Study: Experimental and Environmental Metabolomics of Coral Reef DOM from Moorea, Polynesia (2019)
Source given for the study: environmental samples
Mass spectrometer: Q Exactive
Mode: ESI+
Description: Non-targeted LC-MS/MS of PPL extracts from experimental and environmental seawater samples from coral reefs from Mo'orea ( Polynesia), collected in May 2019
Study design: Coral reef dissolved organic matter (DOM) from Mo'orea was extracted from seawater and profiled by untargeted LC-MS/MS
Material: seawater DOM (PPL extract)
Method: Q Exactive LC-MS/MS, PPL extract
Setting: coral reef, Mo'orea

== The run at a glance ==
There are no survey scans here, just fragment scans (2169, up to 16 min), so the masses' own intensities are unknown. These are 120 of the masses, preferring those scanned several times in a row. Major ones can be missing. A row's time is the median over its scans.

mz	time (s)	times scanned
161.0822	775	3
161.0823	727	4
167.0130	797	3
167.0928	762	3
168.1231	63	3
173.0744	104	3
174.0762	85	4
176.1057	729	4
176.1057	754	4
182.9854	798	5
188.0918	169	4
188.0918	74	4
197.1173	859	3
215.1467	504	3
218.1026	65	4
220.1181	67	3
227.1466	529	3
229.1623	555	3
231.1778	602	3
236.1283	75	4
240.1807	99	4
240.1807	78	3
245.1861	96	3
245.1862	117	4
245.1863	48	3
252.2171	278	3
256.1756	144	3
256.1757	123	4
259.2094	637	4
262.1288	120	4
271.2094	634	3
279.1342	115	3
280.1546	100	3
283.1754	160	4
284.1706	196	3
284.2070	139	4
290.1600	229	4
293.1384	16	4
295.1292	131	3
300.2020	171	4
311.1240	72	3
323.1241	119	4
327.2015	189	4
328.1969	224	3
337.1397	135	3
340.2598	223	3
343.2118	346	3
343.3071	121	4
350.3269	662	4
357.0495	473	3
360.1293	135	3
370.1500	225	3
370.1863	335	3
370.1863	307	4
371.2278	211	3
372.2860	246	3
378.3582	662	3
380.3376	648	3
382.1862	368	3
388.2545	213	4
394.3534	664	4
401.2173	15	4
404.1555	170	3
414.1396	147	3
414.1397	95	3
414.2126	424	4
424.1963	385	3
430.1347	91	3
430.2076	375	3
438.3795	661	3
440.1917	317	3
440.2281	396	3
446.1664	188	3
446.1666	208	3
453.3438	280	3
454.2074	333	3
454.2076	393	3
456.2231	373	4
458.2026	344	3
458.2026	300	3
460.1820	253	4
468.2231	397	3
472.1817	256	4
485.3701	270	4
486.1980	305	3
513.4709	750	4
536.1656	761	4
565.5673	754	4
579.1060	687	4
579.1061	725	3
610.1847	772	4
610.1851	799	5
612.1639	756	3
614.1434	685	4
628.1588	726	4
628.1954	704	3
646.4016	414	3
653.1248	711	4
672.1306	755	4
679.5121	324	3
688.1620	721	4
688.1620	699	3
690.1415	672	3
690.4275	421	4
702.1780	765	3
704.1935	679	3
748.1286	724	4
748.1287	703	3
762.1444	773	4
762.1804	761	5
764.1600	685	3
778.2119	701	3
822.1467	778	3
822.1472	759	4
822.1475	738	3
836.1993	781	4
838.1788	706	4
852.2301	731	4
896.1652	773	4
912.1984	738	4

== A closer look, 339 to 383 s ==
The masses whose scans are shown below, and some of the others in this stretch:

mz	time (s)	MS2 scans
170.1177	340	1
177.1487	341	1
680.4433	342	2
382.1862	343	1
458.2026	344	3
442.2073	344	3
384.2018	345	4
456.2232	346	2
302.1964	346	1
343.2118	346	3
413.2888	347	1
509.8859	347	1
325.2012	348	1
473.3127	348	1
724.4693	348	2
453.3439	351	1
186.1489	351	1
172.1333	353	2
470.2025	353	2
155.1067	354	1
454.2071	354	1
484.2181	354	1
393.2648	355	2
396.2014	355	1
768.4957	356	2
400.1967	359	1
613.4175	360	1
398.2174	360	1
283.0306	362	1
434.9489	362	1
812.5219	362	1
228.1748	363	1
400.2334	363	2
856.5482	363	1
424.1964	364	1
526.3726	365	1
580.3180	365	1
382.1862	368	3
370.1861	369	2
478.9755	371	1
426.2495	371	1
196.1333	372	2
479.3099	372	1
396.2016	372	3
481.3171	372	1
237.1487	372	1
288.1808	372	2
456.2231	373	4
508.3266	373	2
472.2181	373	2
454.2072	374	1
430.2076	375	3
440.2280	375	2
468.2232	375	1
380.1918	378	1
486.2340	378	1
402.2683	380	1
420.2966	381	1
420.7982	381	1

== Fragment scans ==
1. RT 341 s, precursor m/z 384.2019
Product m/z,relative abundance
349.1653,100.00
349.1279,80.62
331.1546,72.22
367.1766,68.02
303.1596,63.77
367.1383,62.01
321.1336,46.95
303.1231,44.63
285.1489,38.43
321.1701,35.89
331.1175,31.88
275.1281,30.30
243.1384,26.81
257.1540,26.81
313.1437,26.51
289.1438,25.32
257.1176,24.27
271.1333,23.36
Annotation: Likely formula C19H26O7 ([M+NH4]+, ion C19H30NO7+). Estimated probability 0.97.
Peak assignments:
- 243.1384: C16H19O2+
- 257.1176: C16H17O3+
- 257.1540: C17H21O2+
- 271.1333: C17H19O3+
- 275.1281: C16H19O4+
- 285.1489: C18H21O3+
- 289.1438: C17H21O4+
- 303.1231: C17H19O5+
- 303.1596: C18H23O4+
- 313.1437: C19H21O4+
- 321.1336: C17H21O6+
- 321.1701: C18H25O5+ (CH5NO2 lost)
- 331.1546: C19H23O5+ (2 H2O + NH3 lost)
- 349.1653: C19H25O6+ (H2O + NH3 lost)
- 367.1766: C19H27O7+ (NH3 lost)

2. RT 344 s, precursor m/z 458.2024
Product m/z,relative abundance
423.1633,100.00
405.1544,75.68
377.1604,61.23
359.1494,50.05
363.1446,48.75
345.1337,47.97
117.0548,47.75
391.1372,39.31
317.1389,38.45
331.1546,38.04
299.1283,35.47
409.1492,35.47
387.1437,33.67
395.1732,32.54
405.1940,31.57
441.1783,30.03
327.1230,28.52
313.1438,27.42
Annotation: Likely formula C21H28O10 ([M+NH4]+, ion C21H32NO10+). Estimated probability 0.97.
Peak assignments:
- 117.0548: C5H9O3+
- 299.1283: C18H19O4+
- 313.1438: C19H21O4+
- 317.1389: C18H21O5+
- 327.1230: C19H19O5+
- 331.1546: C19H23O5+
- 345.1337: C19H21O6+
- 359.1494: C20H23O6+
- 363.1446: C19H23O7+
- 377.1604: C20H25O7+
- 387.1437: C21H23O7+
- 405.1544: C21H25O8+ (2 H2O + NH3 lost)
- 409.1492: C20H25O9+

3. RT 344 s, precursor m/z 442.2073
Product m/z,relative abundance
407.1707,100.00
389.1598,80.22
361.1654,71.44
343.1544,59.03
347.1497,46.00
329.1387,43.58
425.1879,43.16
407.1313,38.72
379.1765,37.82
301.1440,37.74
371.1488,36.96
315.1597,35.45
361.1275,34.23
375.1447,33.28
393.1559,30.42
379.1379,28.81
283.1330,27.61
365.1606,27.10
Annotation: Likely formula C21H28O9 ([M+NH4]+, ion C21H32NO9+). Estimated probability 0.99.
Peak assignments:
- 283.1330: C18H19O3+
- 301.1440: C18H21O4+
- 315.1597: C19H23O4+
- 329.1387: C19H21O5+
- 343.1544: C20H23O5+
- 347.1497: C19H23O6+
- 361.1275: C19H21O7+
- 361.1654: C20H25O6+
- 365.1606: C19H25O7+ (C2H7NO2 lost)
- 371.1488: C21H23O6+
- 375.1447: C20H23O7+
- 379.1379: C19H23O8+
- 379.1765: C20H27O7+ (CH5NO2 lost)
- 389.1598: C21H25O7+ (2 H2O + NH3 lost)
- 393.1559: C20H25O8+
- 407.1707: C21H27O8+ (H2O + NH3 lost)

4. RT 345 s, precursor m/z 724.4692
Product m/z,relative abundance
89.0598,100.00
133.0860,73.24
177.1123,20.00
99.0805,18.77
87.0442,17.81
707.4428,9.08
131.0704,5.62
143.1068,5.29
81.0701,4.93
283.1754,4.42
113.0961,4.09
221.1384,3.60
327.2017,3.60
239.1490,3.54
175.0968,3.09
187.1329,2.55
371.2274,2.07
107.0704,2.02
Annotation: Likely formula C32H66O16 ([M+NH4]+, ion C32H70NO16+). Estimated probability 0.80. Class: Organooxygen compounds.
Peak assignments:
- 81.0701: C6H9+
- 87.0442: C4H7O2+
- 89.0598: C4H9O2+
- 99.0805: C6H11O+
- 113.0961: C7H13O+
- 131.0704: C6H11O3+
- 133.0860: C6H13O3+
- 143.1068: C8H15O2+
- 177.1123: C8H17O4+
- 283.1754: C12H27O7+
- 707.4428: C32H67O16+ (NH3 lost)

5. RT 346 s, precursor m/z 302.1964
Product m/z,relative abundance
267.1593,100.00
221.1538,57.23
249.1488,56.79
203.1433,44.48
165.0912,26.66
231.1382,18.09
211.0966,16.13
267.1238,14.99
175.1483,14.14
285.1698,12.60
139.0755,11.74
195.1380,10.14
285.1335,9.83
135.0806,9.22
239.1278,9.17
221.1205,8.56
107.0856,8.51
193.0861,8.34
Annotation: Likely formula C15H24O5 ([M+NH4]+, ion C15H28NO5+). Estimated probability 0.95.
Peak assignments:
- 107.0856: C8H11+ (C7H17NO5 lost)
- 135.0806: C9H11O+
- 139.0755: C8H11O2+ (C7H17NO3 lost)
- 165.0912: C10H13O2+
- 175.1483: C13H19+
- 195.1380: C12H19O2+ (C3H9NO3 lost)
- 203.1433: C14H19O+
- 221.1538: C14H21O2+
- 231.1382: C15H19O2+
- 239.1278: C13H19O4+
- 249.1488: C15H21O3+ (2 H2O + NH3 lost)
- 267.1593: C15H23O4+ (H2O + NH3 lost)
- 285.1698: C15H25O5+ (NH3 lost)

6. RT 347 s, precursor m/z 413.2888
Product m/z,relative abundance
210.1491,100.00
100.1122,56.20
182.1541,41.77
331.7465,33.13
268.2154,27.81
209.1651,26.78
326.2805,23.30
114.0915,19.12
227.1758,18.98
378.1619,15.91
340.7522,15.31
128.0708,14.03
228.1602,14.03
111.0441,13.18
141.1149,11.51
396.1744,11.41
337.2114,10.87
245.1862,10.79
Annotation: Fragments with one fitting formula: 128.0708 C6H10NO2+, 114.0915 C6H12NO+, 111.0441 C6H7O2+, 100.1122 C6H14N+.

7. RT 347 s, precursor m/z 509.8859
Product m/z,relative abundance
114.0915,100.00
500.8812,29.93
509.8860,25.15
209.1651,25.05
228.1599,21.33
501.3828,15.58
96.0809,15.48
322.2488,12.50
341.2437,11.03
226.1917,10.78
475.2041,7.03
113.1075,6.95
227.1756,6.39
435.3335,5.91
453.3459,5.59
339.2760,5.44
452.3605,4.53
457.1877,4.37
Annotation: Fragments with one fitting formula: 114.0915 C6H12NO+, 113.1075 C6H13N2+, 96.0809 C6H10N+.

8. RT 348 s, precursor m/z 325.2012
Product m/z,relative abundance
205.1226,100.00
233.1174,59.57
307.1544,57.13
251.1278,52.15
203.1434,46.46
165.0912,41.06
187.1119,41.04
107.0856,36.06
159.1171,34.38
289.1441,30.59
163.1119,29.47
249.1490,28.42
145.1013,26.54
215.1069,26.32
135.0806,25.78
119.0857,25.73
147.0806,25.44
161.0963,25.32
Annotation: Likely formula C18H28O5 ([M+H]+, ion C18H29O5+). Estimated probability 0.85.
Peak assignments:
- 107.0856: C8H11+
- 119.0857: C9H11+
- 135.0806: C9H11O+ (C9H18O4 lost)
- 145.1013: C11H13+ (C7H16O5 lost)
- 147.0806: C10H11O+ (C8H18O4 lost)
- 159.1171: C12H15+ (C6H14O5 lost)
- 161.0963: C11H13O+ (C7H16O4 lost)
- 163.1119: C11H15O+ (C7H14O4 lost)
- 165.0912: C10H13O2+ (C8H16O3 lost)
- 203.1434: C14H19O+ (C4H10O4 lost)
- 205.1226: C13H17O2+ (C5H12O3 lost)
- 249.1490: C15H21O3+ (C3H8O2 lost)
- 251.1278: C14H19O4+ (C4H10O lost)

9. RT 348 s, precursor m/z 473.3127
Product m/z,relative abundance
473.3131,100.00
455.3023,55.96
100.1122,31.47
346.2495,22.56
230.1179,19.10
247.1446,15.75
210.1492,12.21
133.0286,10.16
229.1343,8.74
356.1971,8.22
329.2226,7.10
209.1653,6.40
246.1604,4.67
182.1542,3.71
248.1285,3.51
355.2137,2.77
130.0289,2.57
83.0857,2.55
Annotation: Likely formula C26H40N4O4 ([M+H]+, ion C26H41N4O4+). Estimated probability 0.98.
Peak assignments:
- 83.0857: C6H11+
- 100.1122: C6H14N+
- 133.0286: C8H5O2+
- 182.1542: C11H20NO+
- 209.1653: C12H21N2O+
- 210.1492: C12H20NO2+
- 229.1343: C14H17N2O+
- 230.1179: C14H16NO2+
- 246.1604: C14H20N3O+
- 247.1446: C14H19N2O2+
- 248.1285: C14H18NO3+
- 329.2226: C20H29N2O2+ (C6H12N2O2 lost)
- 346.2495: C20H32N3O2+ (C6H9NO2 lost)
- 355.2137: C20H27N4O2+ (C6H14O2 lost)
- 356.1971: C20H26N3O3+ (C6H15NO lost)
- 455.3023: C26H39N4O3+ (H2O lost)
- 473.3131: C26H41N4O4+ (precursor)

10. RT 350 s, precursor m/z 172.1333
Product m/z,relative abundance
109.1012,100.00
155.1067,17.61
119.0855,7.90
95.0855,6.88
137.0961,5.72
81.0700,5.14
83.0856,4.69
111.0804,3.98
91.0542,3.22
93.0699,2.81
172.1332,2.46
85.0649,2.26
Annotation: Likely formula C9H14O2 ([M+NH4]+, ion C9H18NO2+). Estimated probability 0.83.
Peak assignments:
- 81.0700: C6H9+ (C3H9NO2 lost)
- 83.0856: C6H11+ (C3H7NO2 lost)
- 95.0855: C7H11+ (C2H7NO2 lost)
- 109.1012: C8H13+ (CH5NO2 lost)
- 119.0855: C9H11+ (2 H2O + NH3 lost)
- 137.0961: C9H13O+ (H2O + NH3 lost)
- 155.1067: C9H15O2+ (NH3 lost)
- 172.1332: C9H18NO2+ (precursor)

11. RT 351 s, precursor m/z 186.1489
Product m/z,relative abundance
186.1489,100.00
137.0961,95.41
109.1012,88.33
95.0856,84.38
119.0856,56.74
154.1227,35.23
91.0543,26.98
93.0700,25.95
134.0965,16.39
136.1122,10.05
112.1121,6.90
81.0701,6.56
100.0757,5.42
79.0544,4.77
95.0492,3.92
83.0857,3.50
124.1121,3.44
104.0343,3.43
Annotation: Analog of gabapentin (NCC1(CC(=O)O)CCCCC1); mass difference +14.0157, +CH2. Formula C10H19NO2, [M+H]+. The link is tentative.
Peak assignments:
- 79.0544: C6H7+
- 81.0701: C6H9+ (C4H11NO2 lost)
- 83.0857: C6H11+ (C4H9NO2 lost)
- 91.0543: C7H7+
- 93.0700: C7H9+
- 95.0856: C7H11+ (C3H9NO2 lost)
- 109.1012: C8H13+ (C2H7NO2 lost)
- 112.1121: C7H14N+ (C3H6O2 lost)
- 119.0856: C9H11+
- 124.1121: C8H14N+ (C2H6O2 lost)
- 136.1122: C9H14N+
- 137.0961: C9H13O+
- 154.1227: C9H16NO+ (CH4O lost)
- 186.1489: C10H20NO2+ (precursor)

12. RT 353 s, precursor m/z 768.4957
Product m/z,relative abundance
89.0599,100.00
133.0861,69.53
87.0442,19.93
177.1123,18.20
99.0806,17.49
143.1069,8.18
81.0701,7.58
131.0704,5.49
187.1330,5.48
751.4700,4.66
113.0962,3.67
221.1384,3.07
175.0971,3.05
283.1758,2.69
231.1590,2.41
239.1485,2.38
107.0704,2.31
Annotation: Likely formula C34H70O17 ([M+NH4]+, ion C34H74NO17+). Estimated probability 0.92. Class: Organooxygen compounds.
Peak assignments:
- 81.0701: C6H9+
- 87.0442: C4H7O2+
- 89.0599: C4H9O2+
- 99.0806: C6H11O+
- 131.0704: C6H11O3+
- 133.0861: C6H13O3+
- 143.1069: C8H15O2+
- 177.1123: C8H17O4+
- 187.1330: C10H19O3+
- 751.4700: C34H71O17+ (NH3 lost)
Ranked candidates for C34H70O17 [M+NH4]+:
- CCC(CO)(COCCOCCOCCOCCOCCOCCOCCO)COCCOCCOCCOCCOCCOCCOCCO (in silico) 0.07
- CCC(COCCOCCOCCOCCO)(COCCOCCOCCOCCOCCO)COCCOCCOCCOCCOCCO (in silico) 0.04
- other 0.89

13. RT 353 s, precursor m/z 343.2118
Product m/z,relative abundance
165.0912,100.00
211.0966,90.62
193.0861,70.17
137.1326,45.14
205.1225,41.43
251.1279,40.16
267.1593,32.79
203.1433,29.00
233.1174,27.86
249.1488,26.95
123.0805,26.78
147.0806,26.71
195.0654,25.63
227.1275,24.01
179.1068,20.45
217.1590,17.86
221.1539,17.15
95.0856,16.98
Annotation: Likely formula C18H30O6 ([M+H]+, ion C18H31O6+). Estimated probability 0.80.
Peak assignments:
- 95.0856: C7H11+
- 123.0805: C8H11O+
- 137.1326: C10H17+
- 147.0806: C10H11O+
- 165.0912: C10H13O2+ (C8H18O4 lost)
- 179.1068: C11H15O2+ (C7H16O4 lost)
- 211.0966: C11H15O4+ (C7H16O2 lost)
- 217.1590: C15H21O+
- 221.1539: C14H21O2+ (C4H10O4 lost)
- 227.1275: C12H19O4+ (C6H12O2 lost)
- 249.1488: C15H21O3+
- 267.1593: C15H23O4+ (C3H8O2 lost)

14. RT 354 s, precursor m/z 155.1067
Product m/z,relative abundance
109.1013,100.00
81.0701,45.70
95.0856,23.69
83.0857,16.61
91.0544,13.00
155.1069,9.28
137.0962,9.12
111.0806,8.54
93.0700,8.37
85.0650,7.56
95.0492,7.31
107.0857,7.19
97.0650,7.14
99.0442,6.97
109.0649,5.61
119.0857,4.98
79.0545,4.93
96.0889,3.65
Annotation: Elutes with scan 10, and together they fit one molecule, C9H14O2, as [M+NH4]+ there and [M+H]+ here. So this ion is probably C9H15O2+.
Peak assignments:
- 79.0545: C6H7+ (C3H8O2 lost)
- 81.0701: C6H9+ (C3H6O2 lost)
- 83.0857: C6H11+ (C3H4O2 lost)
- 85.0650: C5H9O+ (C4H6O lost)
- 91.0544: C7H7+
- 93.0700: C7H9+ (C2H6O2 lost)
- 95.0492: C6H7O+ (C3H8O lost)
- 95.0856: C7H11+ (C2H4O2 lost)
- 97.0650: C6H9O+ (C3H6O lost)
- 99.0442: C5H7O2+ (C4H8 lost)
- 107.0857: C8H11+ (CH4O2 lost)
- 109.0649: C7H9O+ (C2H6O lost)
- 109.1013: C8H13+ (CH2O2 lost)
- 111.0806: C7H11O+ (C2H4O lost)
- 119.0857: C9H11+ (2 H2O lost)
- 137.0962: C9H13O+ (H2O lost)
- 155.1069: C9H15O2+ (precursor)

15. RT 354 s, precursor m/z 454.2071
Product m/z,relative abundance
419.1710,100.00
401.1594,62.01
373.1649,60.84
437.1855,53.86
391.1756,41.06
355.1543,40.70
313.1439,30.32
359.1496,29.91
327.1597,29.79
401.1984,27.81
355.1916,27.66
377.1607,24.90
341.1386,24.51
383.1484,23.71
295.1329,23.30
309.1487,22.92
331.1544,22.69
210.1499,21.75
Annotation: Ion formula C22H32NO9+; adduct and structure open. Estimated probability 0.99. Class: Prenol lipids.
Peak assignments:
- 210.1499: C12H20NO2+
- 295.1329: C19H19O3+
- 309.1487: C20H21O3+
- 313.1439: C19H21O4+
- 327.1597: C20H23O4+
- 331.1544: C19H23O5+ (C3H9NO4 lost)
- 341.1386: C20H21O5+
- 355.1543: C21H23O5+
- 359.1496: C20H23O6+
- 373.1649: C21H25O6+
- 377.1607: C20H25O7+ (C2H7NO2 lost)
- 383.1484: C22H23O6+
- 391.1756: C21H27O7+ (CH5NO2 lost)
- 401.1594: C22H25O7+ (2 H2O + NH3 lost)
- 419.1710: C22H27O8+ (H2O + NH3 lost)

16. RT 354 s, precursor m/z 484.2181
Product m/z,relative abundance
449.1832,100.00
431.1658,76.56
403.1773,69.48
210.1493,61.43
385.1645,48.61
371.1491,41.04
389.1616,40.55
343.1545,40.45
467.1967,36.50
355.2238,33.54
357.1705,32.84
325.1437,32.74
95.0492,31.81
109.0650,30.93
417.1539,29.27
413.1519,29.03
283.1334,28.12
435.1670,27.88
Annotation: Ion formula C23H34NO10+; adduct and structure open. Estimated probability 0.99.
Peak assignments:
- 95.0492: C6H7O+
- 109.0650: C7H9O+
- 210.1493: C12H20NO2+
- 325.1437: C20H21O4+
- 343.1545: C20H23O5+
- 357.1705: C21H25O5+
- 371.1491: C21H23O6+
- 385.1645: C22H25O6+
- 417.1539: C22H25O8+
- 435.1670: C22H27O9+

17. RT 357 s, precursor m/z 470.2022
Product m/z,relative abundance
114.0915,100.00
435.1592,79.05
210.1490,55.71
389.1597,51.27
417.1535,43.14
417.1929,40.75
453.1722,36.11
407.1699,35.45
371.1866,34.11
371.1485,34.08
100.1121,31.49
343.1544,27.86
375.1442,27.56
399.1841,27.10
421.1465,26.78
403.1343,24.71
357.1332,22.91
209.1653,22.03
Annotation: Ion formula C22H32NO10+; adduct and structure open. Estimated probability 1.00.
Peak assignments:
- 210.1490: C12H20NO2+
- 343.1544: C20H23O5+
- 357.1332: C20H21O6+
- 371.1485: C21H23O6+
- 375.1442: C20H23O7+
- 389.1597: C21H25O7+
- 407.1699: C21H27O8+ (CH5NO2 lost)
- 417.1535: C22H25O8+ (2 H2O + NH3 lost)

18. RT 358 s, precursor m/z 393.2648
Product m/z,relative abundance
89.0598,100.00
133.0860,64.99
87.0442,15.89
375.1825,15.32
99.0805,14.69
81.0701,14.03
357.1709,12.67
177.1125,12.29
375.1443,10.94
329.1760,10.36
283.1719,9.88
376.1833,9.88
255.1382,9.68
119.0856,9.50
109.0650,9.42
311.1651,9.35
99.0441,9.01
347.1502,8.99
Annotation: Ion formula probably C23H37O5+. Estimated probability 0.70.
Peak assignments:
- 81.0701: C6H9+
- 87.0442: C4H7O2+
- 99.0441: C5H7O2+
- 99.0805: C6H11O+
- 109.0650: C7H9O+
- 119.0856: C9H11+

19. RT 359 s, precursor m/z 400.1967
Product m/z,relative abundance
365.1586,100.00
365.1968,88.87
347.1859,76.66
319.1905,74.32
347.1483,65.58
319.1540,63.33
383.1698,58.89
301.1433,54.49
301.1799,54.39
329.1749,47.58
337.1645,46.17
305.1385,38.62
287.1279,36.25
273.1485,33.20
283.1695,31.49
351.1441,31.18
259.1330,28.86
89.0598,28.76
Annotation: Likely formula C19H26O8 ([M+NH4]+, ion C19H30NO8+). Estimated probability 0.98.
Peak assignments:
- 89.0598: C4H9O2+
- 259.1330: C16H19O3+
- 273.1485: C17H21O3+
- 287.1279: C17H19O4+
- 301.1433: C18H21O4+
- 305.1385: C17H21O5+
- 319.1540: C18H23O5+
- 337.1645: C18H25O6+ (CH5NO2 lost)
- 347.1483: C19H23O6+ (2 H2O + NH3 lost)
- 351.1441: C18H23O7+
- 365.1586: C19H25O7+ (H2O + NH3 lost)
- 383.1698: C19H27O8+ (NH3 lost)

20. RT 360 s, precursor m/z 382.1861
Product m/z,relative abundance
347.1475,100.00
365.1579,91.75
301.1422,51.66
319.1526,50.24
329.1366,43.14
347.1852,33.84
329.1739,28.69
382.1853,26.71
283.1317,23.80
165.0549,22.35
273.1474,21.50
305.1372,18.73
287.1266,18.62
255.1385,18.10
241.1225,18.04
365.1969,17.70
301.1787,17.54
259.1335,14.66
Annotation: Ion formula C19H28NO7+; adduct and structure open. This scan alone may not settle the call.

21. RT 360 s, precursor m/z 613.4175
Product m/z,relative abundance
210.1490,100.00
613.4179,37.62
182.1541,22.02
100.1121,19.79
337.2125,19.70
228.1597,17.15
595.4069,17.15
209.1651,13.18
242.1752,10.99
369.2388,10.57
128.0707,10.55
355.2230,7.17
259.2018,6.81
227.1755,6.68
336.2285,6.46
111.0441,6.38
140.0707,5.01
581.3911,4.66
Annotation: Likely formula C31H56N4O8 ([M+H]+, ion C31H57N4O8+). Estimated probability 0.91. Class: Fatty Acyls.
Peak assignments:
- 100.1121: C6H14N+
- 111.0441: C6H7O2+
- 128.0707: C6H10NO2+
- 140.0707: C7H10NO2+
- 182.1541: C11H20NO+
- 209.1651: C12H21N2O+
- 210.1490: C12H20NO2+
- 227.1755: C12H23N2O2+
- 228.1597: C12H22NO3+
- 242.1752: C13H24NO3+
- 259.2018: C13H27N2O3+
- 336.2285: C18H30N3O3+
- 337.2125: C18H29N2O4+
- 355.2230: C18H31N2O5+
- 369.2388: C19H33N2O5+
- 581.3911: C30H53N4O7+ (CH4O lost)
- 595.4069: C31H55N4O7+ (H2O lost)
- 613.4179: C31H57N4O8+ (precursor)

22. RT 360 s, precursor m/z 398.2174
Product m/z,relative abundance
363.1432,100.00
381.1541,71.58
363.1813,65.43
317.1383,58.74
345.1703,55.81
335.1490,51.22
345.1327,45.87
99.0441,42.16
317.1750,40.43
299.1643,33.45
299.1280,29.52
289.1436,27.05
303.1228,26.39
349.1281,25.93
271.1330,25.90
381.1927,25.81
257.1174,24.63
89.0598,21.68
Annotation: Likely formula C20H28O7 ([M+NH4]+, ion C20H32NO7+). Estimated probability 0.98.
Peak assignments:
- 89.0598: C4H9O2+
- 99.0441: C5H7O2+
- 271.1330: C17H19O3+
- 289.1436: C17H21O4+
- 299.1280: C18H19O4+
- 299.1643: C19H23O3+
- 303.1228: C17H19O5+
- 317.1383: C18H21O5+
- 317.1750: C19H25O4+
- 335.1490: C18H23O6+
- 345.1703: C20H25O5+ (2 H2O + NH3 lost)
- 363.1813: C20H27O6+ (H2O + NH3 lost)
- 381.1927: C20H29O7+ (NH3 lost)

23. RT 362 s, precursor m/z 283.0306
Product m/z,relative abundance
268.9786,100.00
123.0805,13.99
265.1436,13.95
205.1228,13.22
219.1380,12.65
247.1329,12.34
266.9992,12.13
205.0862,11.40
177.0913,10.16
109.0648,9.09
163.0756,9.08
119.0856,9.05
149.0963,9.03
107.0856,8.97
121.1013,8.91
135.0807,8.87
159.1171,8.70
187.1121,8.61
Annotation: Unknown.

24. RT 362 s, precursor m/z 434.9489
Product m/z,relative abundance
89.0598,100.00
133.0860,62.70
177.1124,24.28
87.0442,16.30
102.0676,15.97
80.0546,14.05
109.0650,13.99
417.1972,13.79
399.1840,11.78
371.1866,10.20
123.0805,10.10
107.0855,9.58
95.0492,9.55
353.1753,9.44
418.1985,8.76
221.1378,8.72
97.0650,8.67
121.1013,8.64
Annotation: Fragments with one fitting formula: 133.0860 C6H13O3+, 123.0805 C8H11O+, 121.1013 C9H13+, 109.0650 C7H9O+, 107.0855 C8H11+, 97.0650 C6H9O+, 95.0492 C6H7O+, 89.0598 C4H9O2+, 87.0442 C4H7O2+. Often a marker: 133.0860 (polyethylene glycol unit), 89.0598 (polyethylene glycol unit); isomers are possible.

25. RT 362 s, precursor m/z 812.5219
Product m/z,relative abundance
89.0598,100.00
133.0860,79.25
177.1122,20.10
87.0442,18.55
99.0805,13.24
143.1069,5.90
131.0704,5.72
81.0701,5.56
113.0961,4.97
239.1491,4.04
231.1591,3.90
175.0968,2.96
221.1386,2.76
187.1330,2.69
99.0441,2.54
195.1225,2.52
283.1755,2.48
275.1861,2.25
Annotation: Likely formula C36H74O18 ([M+NH4]+, ion C36H78NO18+). Estimated probability 0.91.
Peak assignments:
- 81.0701: C6H9+
- 87.0442: C4H7O2+
- 89.0598: C4H9O2+
- 99.0805: C6H11O+
- 113.0961: C7H13O+
- 131.0704: C6H11O3+
- 133.0860: C6H13O3+
- 143.1069: C8H15O2+
- 177.1122: C8H17O4+
- 239.1491: C10H23O6+

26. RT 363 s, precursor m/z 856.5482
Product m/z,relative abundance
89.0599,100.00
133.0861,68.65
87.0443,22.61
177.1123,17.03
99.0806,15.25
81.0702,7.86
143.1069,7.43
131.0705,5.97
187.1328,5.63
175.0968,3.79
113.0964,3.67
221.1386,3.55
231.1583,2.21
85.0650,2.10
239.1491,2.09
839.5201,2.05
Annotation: Ion formula probably C38H82NO19+. Estimated probability 0.66. Class: Organooxygen compounds.
Peak assignments:
- 81.0702: C6H9+
- 87.0443: C4H7O2+
- 89.0599: C4H9O2+
- 99.0806: C6H11O+
- 131.0705: C6H11O3+
- 133.0861: C6H13O3+
- 143.1069: C8H15O2+
- 177.1123: C8H17O4+
- 187.1328: C10H19O3+
Ranked candidates for C38H78O19 [M+NH4]+:
- CCC(CO)(COCCOCCOCCOCCOCCOCCOCCOCCO)COCCOCCOCCOCCOCCOCCOCCOCCO (in silico) 0.08
- OCCOCCOCCOCCOCCOCCOCCOCCOCCCCOCCOCCOCCOCCOCCOCCOCCOCCOCCO 0.04
- other 0.88

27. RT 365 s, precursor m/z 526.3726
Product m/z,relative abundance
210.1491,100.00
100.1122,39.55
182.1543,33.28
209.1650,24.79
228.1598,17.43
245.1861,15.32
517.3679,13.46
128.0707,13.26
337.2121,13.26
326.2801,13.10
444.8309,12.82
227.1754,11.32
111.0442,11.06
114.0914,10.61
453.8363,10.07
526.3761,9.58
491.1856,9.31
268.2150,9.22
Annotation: Fragments with one fitting formula: 128.0707 C6H10NO2+, 114.0914 C6H12NO+, 111.0442 C6H7O2+, 100.1122 C6H14N+.

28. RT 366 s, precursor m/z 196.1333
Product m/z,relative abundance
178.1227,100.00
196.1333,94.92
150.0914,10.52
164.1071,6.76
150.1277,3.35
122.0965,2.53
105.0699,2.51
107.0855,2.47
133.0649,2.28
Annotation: Ion formula C11H18NO2+; adduct and structure open. Estimated probability 1.00.
Peak assignments:
- 150.0914: C9H12NO+ (C2H6O lost)
- 164.1071: C10H14NO+ (CH4O lost)
- 178.1227: C11H16NO+ (H2O lost)
- 196.1333: C11H18NO2+ (precursor)

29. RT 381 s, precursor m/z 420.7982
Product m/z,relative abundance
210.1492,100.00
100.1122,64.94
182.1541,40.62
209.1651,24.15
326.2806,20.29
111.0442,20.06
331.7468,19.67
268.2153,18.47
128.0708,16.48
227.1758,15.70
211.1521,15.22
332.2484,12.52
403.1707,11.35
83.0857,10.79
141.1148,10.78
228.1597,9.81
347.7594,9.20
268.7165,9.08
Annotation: Fragments with one fitting formula: 128.0708 C6H10NO2+, 111.0442 C6H7O2+, 100.1122 C6H14N+, 83.0857 C6H11+.

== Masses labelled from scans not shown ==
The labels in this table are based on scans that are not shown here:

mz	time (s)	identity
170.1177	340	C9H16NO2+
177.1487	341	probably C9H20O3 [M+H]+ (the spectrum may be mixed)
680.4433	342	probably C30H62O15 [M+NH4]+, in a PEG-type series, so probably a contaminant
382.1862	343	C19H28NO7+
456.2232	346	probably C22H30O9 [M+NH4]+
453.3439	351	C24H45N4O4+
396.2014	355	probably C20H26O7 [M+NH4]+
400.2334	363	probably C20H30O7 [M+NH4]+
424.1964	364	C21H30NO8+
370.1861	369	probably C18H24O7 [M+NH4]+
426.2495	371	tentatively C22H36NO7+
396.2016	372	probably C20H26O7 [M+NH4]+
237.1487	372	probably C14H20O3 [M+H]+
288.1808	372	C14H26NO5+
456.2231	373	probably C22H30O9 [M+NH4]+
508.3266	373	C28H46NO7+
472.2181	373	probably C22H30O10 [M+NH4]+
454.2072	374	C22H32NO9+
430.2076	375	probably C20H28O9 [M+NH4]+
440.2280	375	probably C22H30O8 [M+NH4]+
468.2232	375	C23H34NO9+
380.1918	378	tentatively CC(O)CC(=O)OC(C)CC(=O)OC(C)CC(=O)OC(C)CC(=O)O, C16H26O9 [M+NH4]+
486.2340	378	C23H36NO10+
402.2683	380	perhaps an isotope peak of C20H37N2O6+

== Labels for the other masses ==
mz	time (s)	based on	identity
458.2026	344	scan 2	probably C21H28O10 [M+NH4]+
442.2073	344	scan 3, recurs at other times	probably C21H28O9 [M+NH4]+ (perhaps background, or a peak's tail)
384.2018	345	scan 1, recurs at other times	probably C19H26O7 [M+NH4]+ (perhaps background, or a peak's tail)
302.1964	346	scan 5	probably C15H24O5 [M+NH4]+
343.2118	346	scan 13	probably C18H30O6 [M+H]+
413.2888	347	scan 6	unknown
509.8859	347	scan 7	unknown
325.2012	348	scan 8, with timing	probably [M+H-H2O]+ of the molecule that gives 343.2118 (C18H30O6)
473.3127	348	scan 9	probably C26H40N4O4 [M+H]+
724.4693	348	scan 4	probably C32H66O16 [M+NH4]+, in a PEG-type series, so probably a contaminant
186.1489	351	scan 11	probably C10H19NO2 [M+H]+
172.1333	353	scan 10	probably C9H14O2 [M+NH4]+
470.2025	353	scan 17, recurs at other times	C22H32NO10+ (perhaps background, or a peak's tail)
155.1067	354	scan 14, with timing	probably [M+H]+ of the molecule that gives 172.1333 (C9H14O2)
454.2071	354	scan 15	C22H32NO9+
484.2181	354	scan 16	C23H34NO10+
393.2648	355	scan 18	tentatively C23H37O5+
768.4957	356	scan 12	probably C34H70O17 [M+NH4]+, in a PEG-type series, so probably a contaminant
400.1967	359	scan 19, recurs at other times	probably C19H26O8 [M+NH4]+ (perhaps background, or a peak's tail)
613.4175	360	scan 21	probably C31H56N4O8 [M+H]+
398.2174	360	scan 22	probably C20H28O7 [M+NH4]+
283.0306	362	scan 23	unknown
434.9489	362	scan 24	unknown
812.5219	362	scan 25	probably C36H74O18 [M+NH4]+, in a PEG-type series, so probably a contaminant
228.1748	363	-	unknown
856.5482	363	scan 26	tentatively C38H82NO19+, in a PEG-type series, so probably a contaminant
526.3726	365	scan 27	unknown
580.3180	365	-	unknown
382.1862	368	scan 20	probably C19H28NO7+
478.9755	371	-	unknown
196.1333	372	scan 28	C11H18NO2+
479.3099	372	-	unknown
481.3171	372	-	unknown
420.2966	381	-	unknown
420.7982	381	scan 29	unknown

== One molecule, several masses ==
- At 346 s, 2 masses probably come from one molecule, C18H30O6: 343.2118 [M+H]+ and 325.2012 [M+H-H2O]+.
- At 353 s, 2 masses probably come from one molecule, C9H14O2: 172.1333 [M+NH4]+ and 155.1067 [M+H]+.